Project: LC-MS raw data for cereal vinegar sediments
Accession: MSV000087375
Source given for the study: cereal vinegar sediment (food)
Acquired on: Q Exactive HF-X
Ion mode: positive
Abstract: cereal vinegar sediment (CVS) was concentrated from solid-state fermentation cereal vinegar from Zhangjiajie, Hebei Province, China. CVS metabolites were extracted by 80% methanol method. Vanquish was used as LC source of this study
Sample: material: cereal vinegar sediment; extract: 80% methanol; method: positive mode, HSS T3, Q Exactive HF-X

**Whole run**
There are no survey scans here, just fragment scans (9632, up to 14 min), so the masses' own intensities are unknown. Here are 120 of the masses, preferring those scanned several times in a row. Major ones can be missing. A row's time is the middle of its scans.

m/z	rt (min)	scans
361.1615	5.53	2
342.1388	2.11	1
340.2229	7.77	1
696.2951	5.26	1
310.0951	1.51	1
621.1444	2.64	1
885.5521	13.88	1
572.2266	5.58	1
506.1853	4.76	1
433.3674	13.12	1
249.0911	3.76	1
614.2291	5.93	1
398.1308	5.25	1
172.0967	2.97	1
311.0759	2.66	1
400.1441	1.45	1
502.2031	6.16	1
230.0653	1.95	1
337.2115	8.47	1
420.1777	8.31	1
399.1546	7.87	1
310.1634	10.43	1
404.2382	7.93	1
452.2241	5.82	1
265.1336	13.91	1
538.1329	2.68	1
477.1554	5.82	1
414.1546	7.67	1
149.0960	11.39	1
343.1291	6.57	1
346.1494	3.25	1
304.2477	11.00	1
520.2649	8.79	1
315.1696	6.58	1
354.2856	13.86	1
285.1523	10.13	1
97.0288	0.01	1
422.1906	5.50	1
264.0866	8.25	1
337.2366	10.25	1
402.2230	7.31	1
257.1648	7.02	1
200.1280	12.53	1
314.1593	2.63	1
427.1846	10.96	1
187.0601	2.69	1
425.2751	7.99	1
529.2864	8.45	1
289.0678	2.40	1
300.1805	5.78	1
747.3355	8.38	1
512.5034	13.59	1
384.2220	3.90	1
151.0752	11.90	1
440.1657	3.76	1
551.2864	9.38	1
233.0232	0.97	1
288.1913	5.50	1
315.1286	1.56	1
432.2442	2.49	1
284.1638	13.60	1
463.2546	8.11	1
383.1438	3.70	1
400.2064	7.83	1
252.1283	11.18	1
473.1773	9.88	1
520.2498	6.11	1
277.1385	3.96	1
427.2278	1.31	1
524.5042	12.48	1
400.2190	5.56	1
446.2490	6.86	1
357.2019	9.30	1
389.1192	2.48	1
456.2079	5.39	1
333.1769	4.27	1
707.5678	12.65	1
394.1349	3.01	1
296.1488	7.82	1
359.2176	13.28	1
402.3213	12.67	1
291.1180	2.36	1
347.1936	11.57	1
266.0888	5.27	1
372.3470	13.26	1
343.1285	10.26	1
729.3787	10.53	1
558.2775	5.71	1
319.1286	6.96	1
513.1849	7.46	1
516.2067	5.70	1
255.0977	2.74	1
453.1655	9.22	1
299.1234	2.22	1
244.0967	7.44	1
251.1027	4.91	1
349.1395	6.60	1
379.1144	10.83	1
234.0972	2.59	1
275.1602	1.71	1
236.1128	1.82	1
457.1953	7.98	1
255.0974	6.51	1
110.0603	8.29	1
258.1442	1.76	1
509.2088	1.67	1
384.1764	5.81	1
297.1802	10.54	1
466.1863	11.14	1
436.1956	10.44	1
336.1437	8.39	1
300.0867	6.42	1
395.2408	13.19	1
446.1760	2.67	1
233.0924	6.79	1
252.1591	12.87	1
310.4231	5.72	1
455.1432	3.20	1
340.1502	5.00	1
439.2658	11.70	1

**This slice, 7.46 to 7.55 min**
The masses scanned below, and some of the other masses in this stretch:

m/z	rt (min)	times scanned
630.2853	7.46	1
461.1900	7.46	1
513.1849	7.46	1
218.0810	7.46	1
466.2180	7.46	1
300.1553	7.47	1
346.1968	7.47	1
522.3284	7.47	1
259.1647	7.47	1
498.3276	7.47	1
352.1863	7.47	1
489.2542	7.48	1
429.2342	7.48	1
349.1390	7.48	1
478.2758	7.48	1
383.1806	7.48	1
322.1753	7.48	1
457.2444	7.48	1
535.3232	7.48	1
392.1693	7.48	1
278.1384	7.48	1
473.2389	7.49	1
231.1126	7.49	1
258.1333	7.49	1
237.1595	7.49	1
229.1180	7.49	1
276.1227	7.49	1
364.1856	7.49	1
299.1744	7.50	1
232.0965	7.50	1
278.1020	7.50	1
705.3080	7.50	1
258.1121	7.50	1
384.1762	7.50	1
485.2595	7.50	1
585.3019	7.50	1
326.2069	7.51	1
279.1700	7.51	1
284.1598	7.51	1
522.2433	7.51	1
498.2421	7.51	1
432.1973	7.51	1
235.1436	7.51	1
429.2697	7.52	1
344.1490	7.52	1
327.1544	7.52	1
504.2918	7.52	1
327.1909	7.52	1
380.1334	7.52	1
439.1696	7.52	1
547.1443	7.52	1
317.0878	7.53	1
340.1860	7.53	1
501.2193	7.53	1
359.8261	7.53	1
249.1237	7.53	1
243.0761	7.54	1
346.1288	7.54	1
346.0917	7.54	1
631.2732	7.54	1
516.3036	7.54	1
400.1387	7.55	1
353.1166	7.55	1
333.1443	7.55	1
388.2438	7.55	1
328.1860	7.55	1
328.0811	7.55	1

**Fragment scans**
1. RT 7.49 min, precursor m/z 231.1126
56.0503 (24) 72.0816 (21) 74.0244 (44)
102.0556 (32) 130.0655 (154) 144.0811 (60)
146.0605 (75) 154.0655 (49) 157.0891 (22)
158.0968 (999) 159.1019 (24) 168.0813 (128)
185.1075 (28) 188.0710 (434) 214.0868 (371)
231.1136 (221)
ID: [M+H]+ of Tetrahydroharman-3-carboxylic acid (C13H14N2O2); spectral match. CC1NC(C(=O)O)Cc2c1[nH]c1ccccc21.
Annotated peaks: 56.0503 C3H6N+; 74.0244 C2H4NO2+; 102.0556 C4H8NO2+; 130.0655 C9H8N+ indolylmethyl (quinolinium); 144.0811 C10H10N+ (loss of C3H5NO2); 146.0605 C9H8NO+ (loss of C4H7NO); 154.0655 C11H8N+ (loss of C2H7NO2); 158.0968 C11H12N+ (loss of C2H3NO2); 168.0813 C12H10N+ (loss of CH5NO2); 185.1075 C12H13N2+ (loss of CH2O2); 188.0710 C11H10NO2+ (loss of C2H5N); 214.0868 C13H12NO2+ (loss of NH3); 231.1136 precursor

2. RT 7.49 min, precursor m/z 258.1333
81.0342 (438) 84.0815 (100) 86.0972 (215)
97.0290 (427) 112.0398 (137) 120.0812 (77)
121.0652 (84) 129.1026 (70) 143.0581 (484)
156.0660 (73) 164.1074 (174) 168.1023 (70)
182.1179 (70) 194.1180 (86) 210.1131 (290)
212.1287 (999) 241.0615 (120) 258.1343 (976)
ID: Composition C12H20NO5+; not identified further. Estimated probability 0.99. Class: Carboxylic acids and derivatives.
Annotated peaks: 81.0342 C5H5O+; 84.0815 C5H10N+; 86.0972 C5H12N+; 97.0290 C5H5O2+; 112.0398 C5H6NO2+; 120.0812 C8H10N+; 121.0652 C8H9O+; 156.0660 C7H10NO3+; 164.1074 C10H14NO+ (loss of C2H6O4); 168.1023 C9H14NO2+ (loss of C3H6O3); 182.1179 C10H16NO2+ (loss of C2H4O3); 194.1180 C11H16NO2+ (loss of CH2O2 + H2O); 210.1131 C11H16NO3+ (loss of CH4O2); 212.1287 C11H18NO3+ (loss of CH2O2); 258.1343 precursor

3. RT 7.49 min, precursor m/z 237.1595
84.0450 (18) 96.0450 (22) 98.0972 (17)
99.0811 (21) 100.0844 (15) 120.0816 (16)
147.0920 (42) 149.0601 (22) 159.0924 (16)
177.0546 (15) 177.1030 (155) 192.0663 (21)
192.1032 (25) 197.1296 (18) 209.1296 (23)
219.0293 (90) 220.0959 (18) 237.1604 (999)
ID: Ion formula probably C13H21N2O2+. This ion alone may not settle the call. Estimated probability 0.75.
Annotated peaks: 84.0450 C4H6NO+; 96.0450 C5H6NO+; 98.0972 C6H12N+; 99.0811 C6H11O+; 120.0816 C8H10N+; 147.0920 C9H11N2+ (loss of C4H10O2); 149.0601 C9H9O2+ (loss of C4H12N2); 159.0924 C10H11N2+; 177.1030 C10H13N2O+ (loss of C3H8O); 192.1032 C11H14NO2+ (loss of C2H7N); 197.1296 C10H17N2O2+ (loss of C3H4); 209.1296 C11H17N2O2+ (loss of C2H4); 237.1604 precursor

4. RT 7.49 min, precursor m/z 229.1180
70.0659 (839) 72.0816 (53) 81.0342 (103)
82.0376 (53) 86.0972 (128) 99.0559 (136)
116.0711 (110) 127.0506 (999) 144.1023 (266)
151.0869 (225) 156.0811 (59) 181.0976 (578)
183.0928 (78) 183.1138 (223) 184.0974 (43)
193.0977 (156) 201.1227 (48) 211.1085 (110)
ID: C10H17N2O4+; most likely C10H16N2O4 as [M+H]+. No structure assigned. Estimated probability 0.86. Class: Carboxylic acids and derivatives.
Annotated peaks: 70.0659 C4H8N+; 72.0816 C4H10N+; 81.0342 C5H5O+; 86.0972 C5H12N+; 99.0559 C4H7N2O+; 116.0711 C5H10NO2+; 127.0506 C5H7N2O2+; 144.1023 C7H14NO2+ (loss of C3H3NO2); 151.0869 C8H11N2O+ (loss of C2H6O3); 181.0976 C9H13N2O2+ (loss of CH4O2); 183.1138 C9H15N2O2+ (loss of CH2O2); 184.0974 C9H14NO3+ (loss of CH3NO); 193.0977 C10H13N2O2+ (loss of 2 H2O); 211.1085 C10H15N2O3+ (loss of H2O)

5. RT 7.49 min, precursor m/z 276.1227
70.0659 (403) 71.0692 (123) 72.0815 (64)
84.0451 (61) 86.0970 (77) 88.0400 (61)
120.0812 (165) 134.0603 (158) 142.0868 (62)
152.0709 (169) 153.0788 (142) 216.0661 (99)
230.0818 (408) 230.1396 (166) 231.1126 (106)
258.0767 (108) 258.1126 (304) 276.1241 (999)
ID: Composition C15H18NO4+; not identified further. Estimated probability 1.00.
Annotated peaks: 70.0659 C4H8N+; 72.0815 C4H10N+; 84.0451 C4H6NO+; 86.0970 C5H12N+; 88.0400 C3H6NO2+; 120.0812 C8H10N+; 134.0603 C8H8NO+; 142.0868 C7H12NO2+; 152.0709 C8H10NO2+; 153.0788 C8H11NO2+•; 216.0661 C12H10NO3+ (loss of C3H8O); 230.0818 C13H12NO3+ (loss of C2H6O); 276.1241 precursor

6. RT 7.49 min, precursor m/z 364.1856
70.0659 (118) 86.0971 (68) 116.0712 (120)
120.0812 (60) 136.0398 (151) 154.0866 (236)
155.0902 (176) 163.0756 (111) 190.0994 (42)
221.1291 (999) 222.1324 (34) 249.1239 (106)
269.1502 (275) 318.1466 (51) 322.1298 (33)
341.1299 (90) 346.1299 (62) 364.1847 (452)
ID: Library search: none. Formula candidates: C18H26N3O5+ 0.46. Small ions: 154.0866 C8H12NO2+, 120.0812 C8H10N+, 116.0712 C5H10NO2+, 86.0971 C5H12N+, 70.0659 C4H8N+.

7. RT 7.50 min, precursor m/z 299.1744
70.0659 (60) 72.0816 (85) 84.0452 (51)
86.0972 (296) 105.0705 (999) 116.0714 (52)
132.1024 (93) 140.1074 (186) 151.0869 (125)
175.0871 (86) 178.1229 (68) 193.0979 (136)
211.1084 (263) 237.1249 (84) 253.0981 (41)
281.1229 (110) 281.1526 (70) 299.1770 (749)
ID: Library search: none. Formula candidates: C18H23N2O2+ 0.16. Small ions: 151.0869 C8H11N2O+, 140.1074 C8H14NO+, 132.1024 C6H14NO2+, 116.0714 C5H10NO2+, 105.0705 C8H9+, 86.0972 C5H12N+, 84.0452 C4H6NO+, 72.0816 C4H10N+, 70.0659 C4H8N+. Commonly read as 86.0972 (leucine or isoleucine immonium), though other structures fit.

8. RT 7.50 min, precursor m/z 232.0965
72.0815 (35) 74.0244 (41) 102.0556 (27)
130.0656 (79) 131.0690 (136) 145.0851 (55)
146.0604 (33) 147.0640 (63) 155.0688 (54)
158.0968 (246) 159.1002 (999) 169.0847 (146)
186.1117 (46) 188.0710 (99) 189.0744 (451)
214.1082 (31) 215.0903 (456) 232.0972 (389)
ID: Ion formula probably C13H14NO3+. Possibly formed in the source. Much of the strong signal is not assigned to this ion.

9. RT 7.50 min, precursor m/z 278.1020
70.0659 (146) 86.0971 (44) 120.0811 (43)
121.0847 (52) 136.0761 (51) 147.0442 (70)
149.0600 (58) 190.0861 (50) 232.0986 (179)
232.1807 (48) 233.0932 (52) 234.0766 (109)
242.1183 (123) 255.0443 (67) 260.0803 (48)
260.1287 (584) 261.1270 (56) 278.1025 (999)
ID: Ion formula probably C14H16NO5+.

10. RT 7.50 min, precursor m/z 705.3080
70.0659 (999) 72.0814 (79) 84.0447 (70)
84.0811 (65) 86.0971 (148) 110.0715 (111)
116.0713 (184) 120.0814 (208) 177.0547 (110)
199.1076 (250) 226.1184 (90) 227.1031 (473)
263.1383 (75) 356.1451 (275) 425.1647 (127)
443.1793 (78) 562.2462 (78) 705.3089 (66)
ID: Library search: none. No formula scored well. Small ions: 120.0814 C8H10N+, 116.0713 C5H10NO2+, 110.0715 C5H8N3+, 86.0971 C5H12N+, 84.0811 C5H10N+, 84.0447 C4H6NO+, 72.0814 C4H10N+, 70.0659 C4H8N+. Commonly read as 120.0814 (phenylalanine immonium), 70.0659 (proline immonium), though other structures fit.

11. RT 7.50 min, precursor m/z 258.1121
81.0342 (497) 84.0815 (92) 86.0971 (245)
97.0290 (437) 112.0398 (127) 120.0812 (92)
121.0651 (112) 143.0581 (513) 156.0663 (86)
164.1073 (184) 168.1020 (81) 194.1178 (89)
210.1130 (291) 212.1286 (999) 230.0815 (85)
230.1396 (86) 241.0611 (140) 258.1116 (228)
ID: Composition C15H16NO3+; not identified further. This ion alone may not settle the call.

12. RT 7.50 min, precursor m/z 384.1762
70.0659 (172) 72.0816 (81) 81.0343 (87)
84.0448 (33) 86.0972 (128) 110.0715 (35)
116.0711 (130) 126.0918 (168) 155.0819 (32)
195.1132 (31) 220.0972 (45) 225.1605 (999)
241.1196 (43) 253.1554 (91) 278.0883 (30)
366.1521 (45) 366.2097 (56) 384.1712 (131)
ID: Ion formula probably C17H26N3O7+. Estimated probability 0.62.
Annotated peaks: 70.0659 C4H8N+; 72.0816 C4H10N+; 81.0343 C5H5O+; 86.0972 C5H12N+; 116.0711 C5H10NO2+; 126.0918 C7H12NO+; 220.0972 C12H14NO3+; 225.1605 C12H21N2O2+; 241.1196 C11H17N2O4+; 253.1554 C13H21N2O3+

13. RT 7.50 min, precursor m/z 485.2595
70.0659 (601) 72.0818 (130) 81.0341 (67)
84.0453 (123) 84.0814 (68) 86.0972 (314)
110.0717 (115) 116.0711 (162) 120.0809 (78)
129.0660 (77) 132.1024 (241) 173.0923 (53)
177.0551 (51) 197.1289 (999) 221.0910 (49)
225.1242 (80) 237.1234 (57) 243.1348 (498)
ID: Ion formula probably C22H37N4O8+. Estimated probability 0.52.
Annotated peaks: 70.0659 C4H8N+; 72.0818 C4H10N+; 81.0341 C5H5O+; 84.0453 C4H6NO+; 84.0814 C5H10N+; 86.0972 C5H12N+; 110.0717 C5H8N3+; 116.0711 C5H10NO2+; 120.0809 C8H10N+; 129.0660 C5H9N2O2+; 132.1024 C6H14NO2+; 173.0923 C7H13N2O3+; 177.0551 C10H9O3+; 197.1289 C10H17N2O2+; 225.1242 C11H17N2O3+; 243.1348 C11H19N2O4+

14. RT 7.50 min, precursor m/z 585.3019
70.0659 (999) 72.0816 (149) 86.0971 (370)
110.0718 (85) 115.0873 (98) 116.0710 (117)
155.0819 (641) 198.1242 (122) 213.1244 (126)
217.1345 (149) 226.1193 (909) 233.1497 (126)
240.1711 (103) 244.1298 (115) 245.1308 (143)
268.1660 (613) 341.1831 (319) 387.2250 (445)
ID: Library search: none. No formula scored well. Small ions: 155.0819 C7H11N2O2+, 116.0710 C5H10NO2+, 115.0873 C5H11N2O+, 110.0718 C5H8N3+, 86.0971 C5H12N+, 72.0816 C4H10N+, 70.0659 C4H8N+. Commonly read as 86.0971 (leucine or isoleucine immonium), 70.0659 (proline immonium), though other structures fit.

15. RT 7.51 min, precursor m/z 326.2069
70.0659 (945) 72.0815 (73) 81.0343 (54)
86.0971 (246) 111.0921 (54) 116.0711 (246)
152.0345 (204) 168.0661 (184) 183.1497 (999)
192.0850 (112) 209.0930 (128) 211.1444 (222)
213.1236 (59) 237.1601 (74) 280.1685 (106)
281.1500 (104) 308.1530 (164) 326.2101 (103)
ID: C16H28N3O4+; most likely C16H27N3O4 as [M+H]+. No structure assigned. Estimated probability 0.90. Class: Carboxylic acids and derivatives.
Chance of each structure for C16H27N3O4 [M+H]+: Pro-Leu-Pro, CC(C)CC(NC(=O)C1CCCN1)C(=O)N1CCCC1C(=O)O (0.21); Pro-Ile-Pro, CCC(C)C(NC(=O)C1CCCN1)C(=O)N1CCCC1C(=O)O (0.18); something else (0.61)
Annotated peaks: 70.0659 C4H8N+; 72.0815 C4H10N+; 81.0343 C5H5O+; 86.0971 C5H12N+; 111.0921 C6H11N2+; 116.0711 C5H10NO2+; 152.0345 C7H6NO3+; 168.0661 C8H10NO3+; 183.1497 C10H19N2O+; 209.0930 C10H13N2O3+; 211.1444 C11H19N2O2+; 213.1236 C10H17N2O3+; 237.1601 C13H21N2O2+ (loss of C3H7NO2); 281.1500 C14H21N2O4+ (loss of C2H7N); 326.2101 precursor

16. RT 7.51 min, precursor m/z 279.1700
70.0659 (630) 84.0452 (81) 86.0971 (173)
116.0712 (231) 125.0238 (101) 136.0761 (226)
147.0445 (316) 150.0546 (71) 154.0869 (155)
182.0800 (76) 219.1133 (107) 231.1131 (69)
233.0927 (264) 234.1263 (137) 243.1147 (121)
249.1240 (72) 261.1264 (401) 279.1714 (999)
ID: Ion formula probably C15H23N2O3+. Estimated probability 0.72.
Annotated peaks: 70.0659 C4H8N+; 84.0452 C4H6NO+; 86.0971 C5H12N+; 116.0712 C5H10NO2+; 125.0238 C6H5O3+; 136.0761 C8H10NO+; 147.0445 C9H7O2+; 154.0869 C8H12NO2+; 219.1133 C12H15N2O2+ (loss of C3H8O); 231.1131 C13H15N2O2+; 234.1263 C14H18O3+•; 249.1240 C13H17N2O3+ (loss of C2H6); 279.1714 precursor

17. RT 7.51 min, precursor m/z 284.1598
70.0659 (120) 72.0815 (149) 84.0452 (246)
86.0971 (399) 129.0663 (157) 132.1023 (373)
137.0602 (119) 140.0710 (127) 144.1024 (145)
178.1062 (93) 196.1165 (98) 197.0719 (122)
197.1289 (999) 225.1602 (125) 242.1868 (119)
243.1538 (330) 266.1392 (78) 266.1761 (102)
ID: Ion formula probably C13H22N3O4+. Estimated probability 0.56.
Annotated peaks: 70.0659 C4H8N+; 72.0815 C4H10N+; 84.0452 C4H6NO+; 86.0971 C5H12N+; 129.0663 C5H9N2O2+; 132.1023 C6H14NO2+; 137.0602 C8H9O2+; 140.0710 C7H10NO2+; 144.1024 C7H14NO2+; 197.1289 C10H17N2O2+ (loss of C3H5NO2); 225.1602 C12H21N2O2+ (loss of CHNO2)

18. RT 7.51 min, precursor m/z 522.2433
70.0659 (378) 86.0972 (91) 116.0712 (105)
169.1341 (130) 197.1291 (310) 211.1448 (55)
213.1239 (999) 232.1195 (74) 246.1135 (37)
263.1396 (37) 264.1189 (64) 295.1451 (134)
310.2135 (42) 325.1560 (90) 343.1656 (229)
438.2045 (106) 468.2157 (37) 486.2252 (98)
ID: C25H36N3O9+; most likely C25H35N3O9 as [M+H]+. No structure assigned. Estimated probability 0.97. Class: Carboxylic acids and derivatives.
Chance of each structure for C25H35N3O9 [M+H]+: O=C(CNC(Cc1ccccc1)C(=O)N1CCCC1C(=O)N1CCCC1C(=O)O)C(O)C(O)C(O)CO (in silico) (0.16); something else (0.84)
Annotated peaks: 70.0659 C4H8N+; 86.0972 C5H12N+; 116.0712 C5H10NO2+; 169.1341 C9H17N2O+; 197.1291 C10H17N2O2+; 211.1448 C11H19N2O2+; 213.1239 C10H17N2O3+; 232.1195 C10H18NO5+; 295.1451 C18H19N2O2+; 310.2135 C16H28N3O3+; 325.1560 C19H21N2O3+; 438.2045 C24H28N3O5+; 486.2252 C25H32N3O7+ (loss of 2 H2O)

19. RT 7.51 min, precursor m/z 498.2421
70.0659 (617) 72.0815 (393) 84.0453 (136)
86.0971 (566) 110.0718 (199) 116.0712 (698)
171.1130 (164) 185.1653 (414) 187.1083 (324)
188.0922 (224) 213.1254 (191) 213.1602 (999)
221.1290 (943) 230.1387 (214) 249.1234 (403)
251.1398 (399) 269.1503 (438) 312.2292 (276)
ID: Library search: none. No formula scored well. Small ions: 116.0712 C5H10NO2+, 110.0718 C5H8N3+, 86.0971 C5H12N+, 84.0453 C4H6NO+, 72.0815 C4H10N+, 70.0659 C4H8N+. Commonly read as 110.0718 (histidine immonium), 86.0971 (leucine or isoleucine immonium), 70.0659 (proline immonium), though other structures fit.

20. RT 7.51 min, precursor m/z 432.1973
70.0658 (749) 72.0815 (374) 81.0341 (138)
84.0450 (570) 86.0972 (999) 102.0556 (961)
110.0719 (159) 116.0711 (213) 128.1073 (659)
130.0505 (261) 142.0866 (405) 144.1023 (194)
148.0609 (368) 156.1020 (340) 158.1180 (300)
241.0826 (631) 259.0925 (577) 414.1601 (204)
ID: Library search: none. Formula candidates: C18H30N3O9+ 0.80. If C18H30N3O9+: assigned ions: 241.0826 C10H13N2O5+, 158.1180 C8H16NO2+, 156.1020 C8H14NO2+, 148.0609 C5H10NO4+, 144.1023 C7H14NO2+, 142.0866 C7H12NO2+, 130.0505 C5H8NO3+, 128.1073 C7H14NO+, 116.0711 C5H10NO2+, 110.0719 C5H8N3+, 102.0556 C4H8NO2+, 86.0972 C5H12N+, 84.0450 C4H6NO+, 81.0341 C5H5O+, 72.0815 C4H10N+, 70.0658 C4H8N+.

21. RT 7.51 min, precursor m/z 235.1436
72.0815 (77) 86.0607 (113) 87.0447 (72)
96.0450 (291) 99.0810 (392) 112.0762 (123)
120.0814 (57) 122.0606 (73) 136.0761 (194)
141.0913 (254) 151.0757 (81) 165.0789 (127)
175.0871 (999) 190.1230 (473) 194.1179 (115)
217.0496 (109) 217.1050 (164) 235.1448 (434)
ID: Ion formula probably C13H19N2O2+. Estimated probability 0.81.
Annotated peaks: 72.0815 C4H10N+; 86.0607 C4H8NO+; 87.0447 C4H7O2+; 96.0450 C5H6NO+; 99.0810 C6H11O+; 112.0762 C6H10NO+; 120.0814 C8H10N+; 122.0606 C7H8NO+; 136.0761 C8H10NO+ (loss of C5H9NO); 141.0913 C8H13O2+ (loss of C5H6N2); 151.0757 C9H11O2+ (loss of C4H8N2); 165.0789 C9H11NO2+•; 175.0871 C10H11N2O+ (loss of C3H8O); 190.1230 C12H16NO+ (loss of CH3NO); 194.1179 C11H16NO2+ (loss of C2H3N); 235.1448 precursor

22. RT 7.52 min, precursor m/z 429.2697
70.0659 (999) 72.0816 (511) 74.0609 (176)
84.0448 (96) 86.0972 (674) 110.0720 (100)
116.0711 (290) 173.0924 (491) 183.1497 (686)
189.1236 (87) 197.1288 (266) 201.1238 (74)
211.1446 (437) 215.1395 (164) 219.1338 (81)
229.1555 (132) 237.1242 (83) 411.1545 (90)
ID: Ion formula probably C20H37N4O6+. This ion alone may not settle the call. Estimated probability 0.82.
Annotated peaks: 70.0659 C4H8N+; 72.0816 C4H10N+; 74.0609 C3H8NO+; 84.0448 C4H6NO+; 86.0972 C5H12N+; 110.0720 C5H8N3+; 116.0711 C5H10NO2+; 173.0924 C7H13N2O3+; 183.1497 C10H19N2O+; 189.1236 C8H17N2O3+; 197.1288 C10H17N2O2+; 201.1238 C9H17N2O3+; 211.1446 C11H19N2O2+; 215.1395 C10H19N2O3+; 229.1555 C11H21N2O3+; 237.1242 C12H17N2O3+

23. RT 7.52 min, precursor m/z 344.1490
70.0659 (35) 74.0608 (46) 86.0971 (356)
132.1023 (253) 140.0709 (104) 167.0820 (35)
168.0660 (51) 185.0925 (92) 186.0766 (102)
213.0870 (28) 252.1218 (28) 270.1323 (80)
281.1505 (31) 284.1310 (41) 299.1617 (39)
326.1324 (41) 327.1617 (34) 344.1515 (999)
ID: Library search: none. No formula scored well. Small ions: 168.0660 C8H10NO3+, 167.0820 C8H11N2O2+, 140.0709 C7H10NO2+, 132.1023 C6H14NO2+, 86.0971 C5H12N+, 74.0608 C3H8NO+, 70.0659 C4H8N+. Commonly read as 86.0971 (leucine or isoleucine immonium), though other structures fit.

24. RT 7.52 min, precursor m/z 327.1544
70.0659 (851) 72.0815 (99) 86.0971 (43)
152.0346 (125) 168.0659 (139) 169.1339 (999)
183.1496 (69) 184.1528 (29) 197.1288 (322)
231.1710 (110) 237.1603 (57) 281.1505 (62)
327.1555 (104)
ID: C15H23N2O6+; most likely C15H22N2O6 as [M+H]+. No structure assigned. Estimated probability 0.86.
Annotated peaks: 70.0659 C4H8N+; 72.0815 C4H10N+; 86.0971 C5H12N+; 152.0346 C7H6NO3+; 168.0659 C8H10NO3+; 169.1339 C9H17N2O+; 183.1496 C10H19N2O+; 197.1288 C10H17N2O2+; 237.1603 C13H21N2O2+ (loss of C2H2O4); 281.1505 C14H21N2O4+ (loss of CH2O2); 327.1555 precursor

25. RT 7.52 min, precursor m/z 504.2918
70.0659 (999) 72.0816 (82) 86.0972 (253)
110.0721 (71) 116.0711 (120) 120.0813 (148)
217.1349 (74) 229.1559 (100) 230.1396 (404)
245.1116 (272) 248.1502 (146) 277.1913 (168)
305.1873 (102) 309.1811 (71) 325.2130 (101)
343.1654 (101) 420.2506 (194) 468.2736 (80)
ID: Ion formula probably C23H42N3O9+. Estimated probability 0.88.
Annotated peaks: 70.0659 C4H8N+; 72.0816 C4H10N+; 86.0972 C5H12N+; 110.0721 C5H8N3+; 116.0711 C5H10NO2+; 120.0813 C8H10N+; 217.1349 C13H17N2O+; 229.1559 C11H21N2O3+; 230.1396 C11H20NO4+; 248.1502 C11H22NO5+; 325.2130 C17H29N2O4+; 420.2506 C22H34N3O5+; 468.2736 C23H38N3O7+ (loss of 2 H2O)

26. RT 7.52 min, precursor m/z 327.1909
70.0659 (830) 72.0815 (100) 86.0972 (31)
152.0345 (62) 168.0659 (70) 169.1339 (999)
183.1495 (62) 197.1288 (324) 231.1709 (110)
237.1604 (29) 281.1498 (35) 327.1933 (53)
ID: Ion formula probably C16H27N2O5+. This ion alone may not settle the call. Estimated probability 0.88.
Annotated peaks: 70.0659 C4H8N+; 72.0815 C4H10N+; 152.0345 C7H6NO3+; 168.0659 C8H10NO3+; 169.1339 C9H17N2O+; 183.1495 C10H19N2O+; 197.1288 C10H17N2O2+; 231.1709 C11H23N2O3+ (loss of C5H4O2); 327.1933 precursor

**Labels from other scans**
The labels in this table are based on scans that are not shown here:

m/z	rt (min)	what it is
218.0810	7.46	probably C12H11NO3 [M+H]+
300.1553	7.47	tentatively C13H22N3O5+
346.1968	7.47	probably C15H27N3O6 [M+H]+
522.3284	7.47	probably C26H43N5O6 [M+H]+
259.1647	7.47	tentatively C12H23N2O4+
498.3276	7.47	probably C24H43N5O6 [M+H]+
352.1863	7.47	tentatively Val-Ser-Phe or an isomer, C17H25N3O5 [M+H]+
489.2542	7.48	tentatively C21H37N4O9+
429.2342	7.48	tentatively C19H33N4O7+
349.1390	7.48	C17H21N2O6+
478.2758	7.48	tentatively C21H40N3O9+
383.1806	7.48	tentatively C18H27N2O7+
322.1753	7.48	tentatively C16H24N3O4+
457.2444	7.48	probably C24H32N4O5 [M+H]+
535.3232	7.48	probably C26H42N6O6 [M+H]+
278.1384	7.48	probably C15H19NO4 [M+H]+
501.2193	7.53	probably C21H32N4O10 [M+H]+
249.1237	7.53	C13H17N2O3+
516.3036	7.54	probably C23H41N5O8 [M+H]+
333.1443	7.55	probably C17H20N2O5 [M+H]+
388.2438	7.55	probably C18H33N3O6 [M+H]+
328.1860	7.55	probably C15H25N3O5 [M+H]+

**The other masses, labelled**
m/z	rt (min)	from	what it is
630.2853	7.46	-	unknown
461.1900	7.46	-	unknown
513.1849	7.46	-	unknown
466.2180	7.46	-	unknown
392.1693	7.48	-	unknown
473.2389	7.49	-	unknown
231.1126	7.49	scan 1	putatively Tetrahydroharman-3-carboxylic acid, C13H14N2O2 [M+H]+
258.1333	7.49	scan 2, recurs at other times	C12H20NO5+ (perhaps background, or a peak's tail)
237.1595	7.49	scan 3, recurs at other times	tentatively C13H21N2O2+ (perhaps background, or a peak's tail)
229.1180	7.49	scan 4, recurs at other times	probably C10H16N2O4 [M+H]+ (perhaps background, or a peak's tail)
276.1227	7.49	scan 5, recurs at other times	C15H18NO4+ (perhaps background, or a peak's tail)
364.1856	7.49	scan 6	unknown
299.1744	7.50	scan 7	unknown
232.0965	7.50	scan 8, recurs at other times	tentatively C13H14NO3+ (the spectrum may be mixed) (perhaps background, or a peak's tail)
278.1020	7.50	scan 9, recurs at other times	tentatively C14H16NO5+ (perhaps background, or a peak's tail)
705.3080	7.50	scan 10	unknown
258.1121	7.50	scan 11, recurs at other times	probably C15H16NO3+ (perhaps background, or a peak's tail)
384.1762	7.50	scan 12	tentatively C17H26N3O7+
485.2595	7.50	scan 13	tentatively C22H37N4O8+
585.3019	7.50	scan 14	unknown
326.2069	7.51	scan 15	probably C16H27N3O4 [M+H]+
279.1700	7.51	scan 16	tentatively C15H23N2O3+
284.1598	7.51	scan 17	tentatively C13H22N3O4+
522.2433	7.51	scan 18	probably C25H35N3O9 [M+H]+
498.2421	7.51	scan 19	unknown
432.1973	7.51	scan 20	unknown
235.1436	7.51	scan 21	tentatively C13H19N2O2+
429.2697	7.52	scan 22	tentatively C20H37N4O6+
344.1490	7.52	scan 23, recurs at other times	unknown (perhaps background, or a peak's tail)
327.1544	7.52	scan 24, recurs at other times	probably C15H22N2O6 [M+H]+ (perhaps background, or a peak's tail)
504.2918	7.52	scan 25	tentatively C23H42N3O9+
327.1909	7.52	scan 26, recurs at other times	tentatively C16H27N2O5+ (perhaps background, or a peak's tail)
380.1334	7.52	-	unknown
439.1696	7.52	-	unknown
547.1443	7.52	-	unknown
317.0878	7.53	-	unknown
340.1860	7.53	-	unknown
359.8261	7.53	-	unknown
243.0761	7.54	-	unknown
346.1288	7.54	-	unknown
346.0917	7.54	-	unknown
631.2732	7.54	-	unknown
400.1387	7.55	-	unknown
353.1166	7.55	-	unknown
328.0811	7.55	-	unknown